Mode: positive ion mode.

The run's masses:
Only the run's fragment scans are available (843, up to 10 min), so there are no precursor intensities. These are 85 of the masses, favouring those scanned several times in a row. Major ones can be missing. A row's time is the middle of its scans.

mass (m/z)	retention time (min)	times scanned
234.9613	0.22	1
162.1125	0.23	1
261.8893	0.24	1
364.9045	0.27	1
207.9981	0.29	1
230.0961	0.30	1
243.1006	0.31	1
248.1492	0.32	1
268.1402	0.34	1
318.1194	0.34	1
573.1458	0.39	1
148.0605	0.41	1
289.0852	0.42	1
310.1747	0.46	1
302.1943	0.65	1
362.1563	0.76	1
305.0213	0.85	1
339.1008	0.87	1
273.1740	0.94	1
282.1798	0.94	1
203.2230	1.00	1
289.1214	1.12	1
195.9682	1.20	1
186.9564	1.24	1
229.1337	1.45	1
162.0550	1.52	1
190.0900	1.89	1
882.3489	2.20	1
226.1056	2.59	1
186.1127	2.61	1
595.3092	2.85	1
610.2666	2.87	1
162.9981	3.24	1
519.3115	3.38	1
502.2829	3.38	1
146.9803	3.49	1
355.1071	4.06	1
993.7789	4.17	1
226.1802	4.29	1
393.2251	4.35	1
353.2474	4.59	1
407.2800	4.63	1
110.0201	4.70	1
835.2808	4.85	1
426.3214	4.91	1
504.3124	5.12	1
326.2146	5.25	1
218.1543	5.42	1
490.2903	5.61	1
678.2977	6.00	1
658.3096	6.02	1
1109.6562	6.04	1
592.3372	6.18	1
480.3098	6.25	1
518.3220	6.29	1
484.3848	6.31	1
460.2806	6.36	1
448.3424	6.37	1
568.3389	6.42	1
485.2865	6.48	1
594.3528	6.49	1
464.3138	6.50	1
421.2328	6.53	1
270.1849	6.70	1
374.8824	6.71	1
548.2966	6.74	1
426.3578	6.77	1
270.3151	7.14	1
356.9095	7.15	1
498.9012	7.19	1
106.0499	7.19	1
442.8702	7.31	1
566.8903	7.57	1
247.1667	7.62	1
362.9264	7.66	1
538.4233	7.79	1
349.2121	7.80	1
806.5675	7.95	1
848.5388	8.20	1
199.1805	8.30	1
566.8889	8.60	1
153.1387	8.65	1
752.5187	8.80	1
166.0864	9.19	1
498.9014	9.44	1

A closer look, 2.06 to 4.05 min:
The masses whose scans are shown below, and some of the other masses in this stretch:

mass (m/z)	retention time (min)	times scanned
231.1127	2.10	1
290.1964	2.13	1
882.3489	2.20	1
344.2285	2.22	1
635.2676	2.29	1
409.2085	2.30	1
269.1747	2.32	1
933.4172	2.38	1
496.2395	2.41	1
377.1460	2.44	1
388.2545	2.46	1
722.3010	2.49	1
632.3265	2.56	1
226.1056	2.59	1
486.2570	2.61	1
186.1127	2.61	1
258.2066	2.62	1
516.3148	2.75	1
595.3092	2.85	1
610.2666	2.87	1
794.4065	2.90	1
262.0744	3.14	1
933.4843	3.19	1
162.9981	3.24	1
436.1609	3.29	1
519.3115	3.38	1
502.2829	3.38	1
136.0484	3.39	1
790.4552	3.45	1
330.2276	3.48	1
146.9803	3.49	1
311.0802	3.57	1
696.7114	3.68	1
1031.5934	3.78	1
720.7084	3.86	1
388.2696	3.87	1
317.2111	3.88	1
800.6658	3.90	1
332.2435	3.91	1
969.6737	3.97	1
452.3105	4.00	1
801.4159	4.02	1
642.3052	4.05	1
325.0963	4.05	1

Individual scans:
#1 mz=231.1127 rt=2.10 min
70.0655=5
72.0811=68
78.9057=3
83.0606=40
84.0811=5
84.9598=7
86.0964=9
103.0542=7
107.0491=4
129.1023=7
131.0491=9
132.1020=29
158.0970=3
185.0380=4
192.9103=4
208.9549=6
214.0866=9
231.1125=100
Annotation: Ion formula C13H15N2O2+; adduct and structure open. Confidence 0.98.
Annotated peaks: 70.0655 = C4H8N+ (C9H7NO2 lost); 72.0811 = C4H10N+ (C9H5NO2 lost); 83.0606 = C4H7N2+ (C9H8O2 lost); 84.0811 = C5H10N+ (C8H5NO2 lost); 103.0542 = C8H7+ (C5H8N2O2 lost); 107.0491 = C7H7O+ (C6H8N2O lost); 131.0491 = C9H7O+ (C4H8N2O lost); 158.0970 = C11H12N+ (C2H3NO2 lost); 214.0866 = C13H12NO2+ (NH3 lost); 231.1125 = C13H15N2O2+ precursor

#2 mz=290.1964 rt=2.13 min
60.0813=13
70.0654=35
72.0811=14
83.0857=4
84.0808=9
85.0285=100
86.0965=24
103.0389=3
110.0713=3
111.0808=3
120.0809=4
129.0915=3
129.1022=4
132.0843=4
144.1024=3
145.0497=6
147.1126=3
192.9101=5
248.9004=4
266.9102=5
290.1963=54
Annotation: Level 3: CAR 7:0;O | C14H27NO5 | [M+H]+.
Annotated peaks: 60.0813 = C3H10N+; 70.0654 = C4H8N+; 72.0811 = C4H10N+; 83.0857 = C6H11+; 84.0808 = C5H10N+; 85.0285 = C4H5O2+; 86.0965 = C5H12N+; 145.0497 = C6H9O4+ (C8H19NO lost); 290.1963 = C14H28NO5+ precursor

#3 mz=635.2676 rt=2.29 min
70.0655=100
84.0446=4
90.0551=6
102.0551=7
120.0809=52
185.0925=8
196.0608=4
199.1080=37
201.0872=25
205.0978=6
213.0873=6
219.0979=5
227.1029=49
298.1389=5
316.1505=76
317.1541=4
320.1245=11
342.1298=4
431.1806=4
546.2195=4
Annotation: Likely formula C28H38N6O11 ([M+H]+, ion C28H39N6O11+). Confidence 0.97.
Chance of each structure for C28H38N6O11 [M+H]+: 0.15 CC(NC(=O)C(CCC(=O)O)NC(=O)C1CCCN1C(=O)C(CC(=O)O)NC(=O)CNC(=O)C(N)Cc1ccccc1)C(=O)O (in silico); 0.85 other
Annotated peaks: 70.0655 = C4H8N+; 84.0446 = C4H6NO+; 90.0551 = C3H8NO2+; 102.0551 = C4H8NO2+; 120.0809 = C8H10N+; 185.0925 = C8H13N2O3+; 196.0608 = C9H10NO4+; 199.1080 = C9H15N2O3+; 201.0872 = C8H13N2O4+; 205.0978 = C11H13N2O2+; 213.0873 = C9H13N2O4+; 219.0979 = C8H15N2O5+; 227.1029 = C10H15N2O4+; 316.1505 = C13H22N3O6+; 320.1245 = C15H18N3O5+; 342.1298 = C14H20N3O7+; 546.2195 = C25H32N5O9+ (C3H7NO2 lost)

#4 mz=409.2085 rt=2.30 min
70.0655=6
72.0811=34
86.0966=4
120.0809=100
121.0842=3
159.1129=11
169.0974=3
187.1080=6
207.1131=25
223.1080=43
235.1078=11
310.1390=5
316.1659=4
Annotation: Likely formula C19H28N4O6 ([M+H]+, ion C19H29N4O6+). Confidence 1.00.
Chance of each structure for C19H28N4O6 [M+H]+: 0.22 CC(C)C(N)C(=O)NC(CO)C(=O)NC(Cc1ccccc1)C(=O)NCC(=O)O (in silico); 0.78 other
Annotated peaks: 70.0655 = C4H8N+; 72.0811 = C4H10N+; 86.0966 = C5H12N+; 120.0809 = C8H10N+; 159.1129 = C7H15N2O2+; 187.1080 = C8H15N2O3+; 207.1131 = C11H15N2O2+; 223.1080 = C11H15N2O3+ (C8H14N2O3 lost); 235.1078 = C12H15N2O3+ (C7H14N2O3 lost); 310.1390 = C14H20N3O5+ (C5H9NO lost)

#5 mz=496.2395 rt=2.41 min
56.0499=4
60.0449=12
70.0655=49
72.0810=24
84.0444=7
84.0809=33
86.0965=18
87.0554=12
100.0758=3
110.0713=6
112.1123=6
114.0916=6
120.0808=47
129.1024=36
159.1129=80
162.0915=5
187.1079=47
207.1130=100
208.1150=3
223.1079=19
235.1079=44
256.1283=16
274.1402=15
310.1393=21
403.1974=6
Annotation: Likely formula C22H33N5O8 ([M+H]+, ion C22H34N5O8+). Confidence 0.98.
Chance of each structure for C22H33N5O8 [M+H]+: 0.22 CC(C)C(NC(=O)C(N)CO)C(=O)NC(CO)C(=O)NC(Cc1ccccc1)C(=O)NCC(=O)O (in silico); 0.78 other
Annotated peaks: 56.0499 = C3H6N+; 60.0449 = C2H6NO+; 70.0655 = C4H8N+; 72.0810 = C4H10N+; 84.0444 = C4H6NO+; 84.0809 = C5H10N+; 86.0965 = C5H12N+; 87.0554 = C3H7N2O+; 110.0713 = C5H8N3+; 112.1123 = C7H14N+; 114.0916 = C6H12NO+; 120.0808 = C8H10N+; 129.1024 = C6H13N2O+; 159.1129 = C7H15N2O2+; 162.0915 = C10H12NO+; 187.1079 = C8H15N2O3+; 207.1130 = C11H15N2O2+; 223.1079 = C11H15N2O3+; 235.1079 = C12H15N2O3+; 274.1402 = C11H20N3O5+; 310.1393 = C14H20N3O5+ (C8H14N2O3 lost); 403.1974 = C20H27N4O5+ (C2H7NO3 lost)

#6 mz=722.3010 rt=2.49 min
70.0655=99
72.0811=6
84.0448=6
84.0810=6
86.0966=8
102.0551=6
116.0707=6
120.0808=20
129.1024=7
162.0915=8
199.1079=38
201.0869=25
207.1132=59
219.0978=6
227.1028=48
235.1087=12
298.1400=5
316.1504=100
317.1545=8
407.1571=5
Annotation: Likely formula C31H43N7O13 ([M+H]+, ion C31H44N7O13+). Confidence 0.93. Class: Polypeptides.
Chance of each structure for C31H43N7O13 [M+H]+: 0.17 CC(NC(=O)C(CCC(=O)O)NC(=O)C1CCCN1C(=O)C(CC(=O)O)NC(=O)CNC(=O)C(Cc1ccccc1)NC(=O)C(N)CO)C(=O)O (in silico); 0.83 other
Annotated peaks: 70.0655 = C4H8N+; 72.0811 = C4H10N+; 84.0448 = C4H6NO+; 84.0810 = C5H10N+; 86.0966 = C5H12N+; 102.0551 = C4H8NO2+; 116.0707 = C5H10NO2+; 120.0808 = C8H10N+; 129.1024 = C6H13N2O+; 162.0915 = C10H12NO+; 199.1079 = C9H15N2O3+; 201.0869 = C8H13N2O4+; 207.1132 = C11H15N2O2+; 219.0978 = C8H15N2O5+; 227.1028 = C10H15N2O4+; 235.1087 = C12H15N2O3+; 298.1400 = C13H20N3O5+; 316.1504 = C13H22N3O6+; 407.1571 = C18H23N4O7+

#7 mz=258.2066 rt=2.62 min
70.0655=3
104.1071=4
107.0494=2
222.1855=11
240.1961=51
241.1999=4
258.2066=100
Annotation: Likely formula C14H27NO3 ([M+H]+, ion C14H28NO3+). Confidence 0.94.
Chance of each structure for C14H27NO3 [M+H]+: 0.21 CC1NC(CCCCCCCC(=O)O)CCC1O; 0.79 other
Annotated peaks: 70.0655 = C4H8N+ (C10H20O3 lost); 104.1071 = C5H14NO+ (C9H14O2 lost); 222.1855 = C14H24NO+ (2 H2O lost); 240.1961 = C14H26NO2+ (H2O lost); 258.2066 = C14H28NO3+ precursor

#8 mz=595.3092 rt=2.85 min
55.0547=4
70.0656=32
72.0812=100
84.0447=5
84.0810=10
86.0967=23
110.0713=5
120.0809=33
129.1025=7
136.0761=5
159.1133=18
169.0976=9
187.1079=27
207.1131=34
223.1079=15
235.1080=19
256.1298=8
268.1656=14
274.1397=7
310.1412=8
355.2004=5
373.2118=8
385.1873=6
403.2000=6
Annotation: Likely formula C27H42N6O9 ([M+H]+, ion C27H43N6O9+). Confidence 0.96. Class: Polypeptides.
Annotated peaks: 70.0656 = C4H8N+; 72.0812 = C4H10N+; 84.0447 = C4H6NO+; 84.0810 = C5H10N+; 86.0967 = C5H12N+; 110.0713 = C5H8N3+; 120.0809 = C8H10N+; 129.1025 = C6H13N2O+; 136.0761 = C8H10NO+; 159.1133 = C7H15N2O2+; 169.0976 = C8H13N2O2+; 187.1079 = C8H15N2O3+; 207.1131 = C11H15N2O2+; 223.1079 = C11H15N2O3+; 235.1080 = C12H15N2O3+; 256.1298 = C11H18N3O4+; 268.1656 = C13H22N3O3+; 274.1397 = C11H20N3O5+; 373.2118 = C21H29N2O4+

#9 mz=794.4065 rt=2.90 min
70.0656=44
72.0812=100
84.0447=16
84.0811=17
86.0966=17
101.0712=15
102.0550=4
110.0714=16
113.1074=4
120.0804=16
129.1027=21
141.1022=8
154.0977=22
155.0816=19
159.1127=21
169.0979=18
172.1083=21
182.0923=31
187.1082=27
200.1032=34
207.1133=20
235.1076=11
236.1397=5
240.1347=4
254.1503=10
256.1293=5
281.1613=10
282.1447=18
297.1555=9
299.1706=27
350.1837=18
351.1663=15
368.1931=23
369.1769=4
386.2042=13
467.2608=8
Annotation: Likely formula C35H55N9O12 ([M+H]+, ion C35H56N9O12+). Confidence 0.89.
Annotated peaks: 70.0656 = C4H8N+; 72.0812 = C4H10N+; 84.0447 = C4H6NO+; 84.0811 = C5H10N+; 86.0966 = C5H12N+; 101.0712 = C4H9N2O+; 110.0714 = C5H8N3+; 120.0804 = C8H10N+; 129.1027 = C6H13N2O+; 141.1022 = C7H13N2O+; 154.0977 = C7H12N3O+; 155.0816 = C7H11N2O2+; 159.1127 = C7H15N2O2+; 169.0979 = C8H13N2O2+; 172.1083 = C7H14N3O2+; 182.0923 = C8H12N3O2+; 187.1082 = C8H15N2O3+; 200.1032 = C8H14N3O3+; 207.1133 = C11H15N2O2+; 235.1076 = C12H15N2O3+; 236.1397 = C12H18N3O2+; 240.1347 = C11H18N3O3+; 254.1503 = C12H20N3O3+; 256.1293 = C11H18N3O4+; 281.1613 = C13H21N4O3+; 282.1447 = C13H20N3O4+

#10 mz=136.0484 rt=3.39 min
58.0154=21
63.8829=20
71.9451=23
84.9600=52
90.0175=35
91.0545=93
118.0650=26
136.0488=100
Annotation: Ion formula C4H7N3NaO+; adduct and structure open. Another ion of the same compound would help confirm this.

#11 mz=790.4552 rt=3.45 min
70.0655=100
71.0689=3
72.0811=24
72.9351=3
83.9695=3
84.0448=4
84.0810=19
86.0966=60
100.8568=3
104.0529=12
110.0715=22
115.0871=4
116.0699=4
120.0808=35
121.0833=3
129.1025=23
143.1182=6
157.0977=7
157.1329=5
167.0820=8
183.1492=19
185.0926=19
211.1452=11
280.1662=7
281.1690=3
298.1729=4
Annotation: Fragments with one fitting formula: 167.0820 C8H11N2O2+, 157.0977 C7H13N2O2+, 143.1182 C7H15N2O+, 129.1025 C6H13N2O+, 120.0808 C8H10N+, 110.0715 C5H8N3+, 86.0966 C5H12N+, 84.0810 C5H10N+, 72.0811 C4H10N+, 70.0655 C4H8N+. Possible markers: 120.0808 (phenylalanine immonium), 110.0715 (histidine immonium), 86.0966 (leucine or isoleucine immonium).

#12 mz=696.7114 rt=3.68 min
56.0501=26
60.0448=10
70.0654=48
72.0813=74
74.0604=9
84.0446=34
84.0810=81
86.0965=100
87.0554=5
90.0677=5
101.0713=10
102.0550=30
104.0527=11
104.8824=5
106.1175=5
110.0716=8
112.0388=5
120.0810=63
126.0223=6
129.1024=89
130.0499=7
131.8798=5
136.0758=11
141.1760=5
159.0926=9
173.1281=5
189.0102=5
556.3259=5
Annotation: Fragments with one fitting formula: 136.0758 C8H10NO+, 130.0499 C5H8NO3+, 129.1024 C6H13N2O+, 120.0810 C8H10N+, 110.0716 C5H8N3+, 102.0550 C4H8NO2+, 101.0713 C4H9N2O+, 87.0554 C3H7N2O+, 86.0965 C5H12N+, 84.0810 C5H10N+, 84.0446 C4H6NO+, 74.0604 C3H8NO+, 72.0813 C4H10N+, 70.0654 C4H8N+, 60.0448 C2H6NO+, 56.0501 C3H6N+. Possible markers: 120.0810 (phenylalanine immonium), 86.0965 (leucine or isoleucine immonium), 84.0810 (lysine or pipecolate immonium).

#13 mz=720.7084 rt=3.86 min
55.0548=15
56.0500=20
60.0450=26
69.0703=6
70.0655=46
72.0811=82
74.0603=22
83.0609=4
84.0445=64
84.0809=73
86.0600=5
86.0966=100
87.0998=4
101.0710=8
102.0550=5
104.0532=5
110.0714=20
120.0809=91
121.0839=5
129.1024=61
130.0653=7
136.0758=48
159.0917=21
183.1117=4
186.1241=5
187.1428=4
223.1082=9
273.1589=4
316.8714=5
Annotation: Fragments with one fitting formula: 159.0917 C10H11N2+, 136.0758 C8H10NO+, 130.0653 C9H8N+, 129.1024 C6H13N2O+, 120.0809 C8H10N+, 110.0714 C5H8N3+, 102.0550 C4H8NO2+, 101.0710 C4H9N2O+, 86.0966 C5H12N+, 84.0809 C5H10N+, 84.0445 C4H6NO+, 74.0603 C3H8NO+, 72.0811 C4H10N+, 70.0655 C4H8N+, 69.0703 C5H9+, 60.0450 C2H6NO+, 56.0500 C3H6N+, 55.0548 C4H7+. Possible markers: 159.0917 (tryptophan immonium), 136.0758 (tyrosine immonium), 120.0809 (phenylalanine immonium).

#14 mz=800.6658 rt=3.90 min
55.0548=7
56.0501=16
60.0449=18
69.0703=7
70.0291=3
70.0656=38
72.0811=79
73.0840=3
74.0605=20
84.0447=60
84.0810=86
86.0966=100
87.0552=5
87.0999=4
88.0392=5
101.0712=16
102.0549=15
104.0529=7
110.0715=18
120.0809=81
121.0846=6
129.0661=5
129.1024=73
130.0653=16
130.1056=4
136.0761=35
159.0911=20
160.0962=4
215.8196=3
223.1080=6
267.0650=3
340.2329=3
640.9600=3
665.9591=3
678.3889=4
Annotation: Fragments with one fitting formula: 136.0761 C8H10NO+, 130.0653 C9H8N+, 129.1024 C6H13N2O+, 120.0809 C8H10N+, 110.0715 C5H8N3+, 102.0549 C4H8NO2+, 101.0712 C4H9N2O+, 87.0552 C3H7N2O+, 86.0966 C5H12N+, 84.0810 C5H10N+, 84.0447 C4H6NO+, 74.0605 C3H8NO+, 72.0811 C4H10N+, 70.0656 C4H8N+, 69.0703 C5H9+, 60.0449 C2H6NO+, 56.0501 C3H6N+, 55.0548 C4H7+. Possible markers: 136.0761 (tyrosine immonium), 130.0653 (indole methylene), 120.0809 (phenylalanine immonium).

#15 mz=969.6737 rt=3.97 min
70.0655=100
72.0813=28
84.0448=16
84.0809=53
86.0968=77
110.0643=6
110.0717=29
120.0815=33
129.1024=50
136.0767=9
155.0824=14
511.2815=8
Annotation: Fragments with one fitting formula: 129.1024 C6H13N2O+, 120.0815 C8H10N+, 110.0717 C5H8N3+, 86.0968 C5H12N+, 84.0809 C5H10N+, 84.0448 C4H6NO+, 72.0813 C4H10N+, 70.0655 C4H8N+. Possible markers: 120.0815 (phenylalanine immonium), 110.0717 (histidine immonium), 86.0968 (leucine or isoleucine immonium).

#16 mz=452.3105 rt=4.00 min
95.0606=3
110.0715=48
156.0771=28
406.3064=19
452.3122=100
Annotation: Likely formula C24H41N3O5 ([M+H]+, ion C24H42N3O5+). Confidence 0.82.
Chance of each structure for C24H41N3O5 [M+H]+: 0.12 O=C(O)CCCCCCCCCCCCCCCCC(=O)NC(Cc1cnc[nH]1)C(=O)O (in silico); 0.07 O=C(CCCCCCCC1OC1CCCCCCCCO)NC(Cc1cnc[nH]1)C(=O)O (in silico); 0.81 other
Annotated peaks: 95.0606 = C5H7N2+; 110.0715 = C5H8N3+; 156.0771 = C6H10N3O2+; 406.3064 = C23H40N3O3+ (CH2O2 lost); 452.3122 = C24H42N3O5+ precursor

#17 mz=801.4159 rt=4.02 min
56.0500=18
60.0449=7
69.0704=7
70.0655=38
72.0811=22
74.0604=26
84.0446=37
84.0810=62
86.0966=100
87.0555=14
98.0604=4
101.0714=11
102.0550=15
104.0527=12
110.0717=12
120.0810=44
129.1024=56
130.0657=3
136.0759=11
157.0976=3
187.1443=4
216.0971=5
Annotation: Fragments with one fitting formula: 136.0759 C8H10NO+, 129.1024 C6H13N2O+, 120.0810 C8H10N+, 110.0717 C5H8N3+, 102.0550 C4H8NO2+, 101.0714 C4H9N2O+, 87.0555 C3H7N2O+, 86.0966 C5H12N+, 84.0810 C5H10N+, 84.0446 C4H6NO+, 74.0604 C3H8NO+, 72.0811 C4H10N+, 70.0655 C4H8N+, 69.0704 C5H9+, 60.0449 C2H6NO+, 56.0500 C3H6N+. Possible markers: 120.0810 (phenylalanine immonium), 86.0966 (leucine or isoleucine immonium), 84.0810 (lysine or pipecolate immonium).

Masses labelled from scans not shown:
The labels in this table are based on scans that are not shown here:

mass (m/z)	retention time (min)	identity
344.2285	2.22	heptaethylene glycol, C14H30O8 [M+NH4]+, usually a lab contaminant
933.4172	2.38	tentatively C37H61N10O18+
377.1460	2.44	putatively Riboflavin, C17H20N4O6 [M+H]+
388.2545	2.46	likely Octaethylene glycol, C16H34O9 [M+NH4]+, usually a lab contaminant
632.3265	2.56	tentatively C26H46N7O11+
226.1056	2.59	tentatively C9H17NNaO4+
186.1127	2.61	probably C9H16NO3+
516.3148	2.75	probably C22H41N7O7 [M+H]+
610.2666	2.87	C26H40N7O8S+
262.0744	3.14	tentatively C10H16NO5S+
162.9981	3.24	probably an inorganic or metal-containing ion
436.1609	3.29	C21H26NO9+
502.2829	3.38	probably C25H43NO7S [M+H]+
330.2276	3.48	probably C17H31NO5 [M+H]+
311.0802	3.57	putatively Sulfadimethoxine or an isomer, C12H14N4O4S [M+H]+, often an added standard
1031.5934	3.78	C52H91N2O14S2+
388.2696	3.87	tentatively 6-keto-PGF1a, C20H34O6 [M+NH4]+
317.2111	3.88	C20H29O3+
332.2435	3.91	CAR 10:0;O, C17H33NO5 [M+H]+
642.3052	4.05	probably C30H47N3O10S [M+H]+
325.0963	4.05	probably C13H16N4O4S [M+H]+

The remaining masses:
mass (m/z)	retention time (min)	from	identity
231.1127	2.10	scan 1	C13H15N2O2+
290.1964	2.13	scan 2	CAR 7:0;O, C14H27NO5 [M+H]+
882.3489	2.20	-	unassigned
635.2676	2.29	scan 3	probably C28H38N6O11 [M+H]+
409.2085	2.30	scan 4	probably C19H28N4O6 [M+H]+
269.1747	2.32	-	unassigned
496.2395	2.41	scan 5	probably C22H33N5O8 [M+H]+
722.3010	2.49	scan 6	probably C31H43N7O13 [M+H]+
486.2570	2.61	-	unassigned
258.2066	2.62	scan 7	probably C14H27NO3 [M+H]+
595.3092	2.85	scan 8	probably C27H42N6O9 [M+H]+
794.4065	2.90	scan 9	probably C35H55N9O12 [M+H]+
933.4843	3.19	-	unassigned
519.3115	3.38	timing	probably [M+NH4]+ of the molecule that gives 502.2829 (C25H43NO7S)
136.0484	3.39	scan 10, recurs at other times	probably C4H7N3NaO+ (perhaps background, or a peak's tail)
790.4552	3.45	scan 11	unassigned
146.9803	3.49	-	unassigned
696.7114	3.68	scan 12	unassigned
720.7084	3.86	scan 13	unassigned
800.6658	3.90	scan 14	unassigned
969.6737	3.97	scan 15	unassigned
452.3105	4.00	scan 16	probably C24H41N3O5 [M+H]+
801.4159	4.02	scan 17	unassigned

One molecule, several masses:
- At 3.38 min, 2 masses probably come from one molecule, C25H43NO7S: 502.2829 [M+H]+ and 519.3115 [M+NH4]+.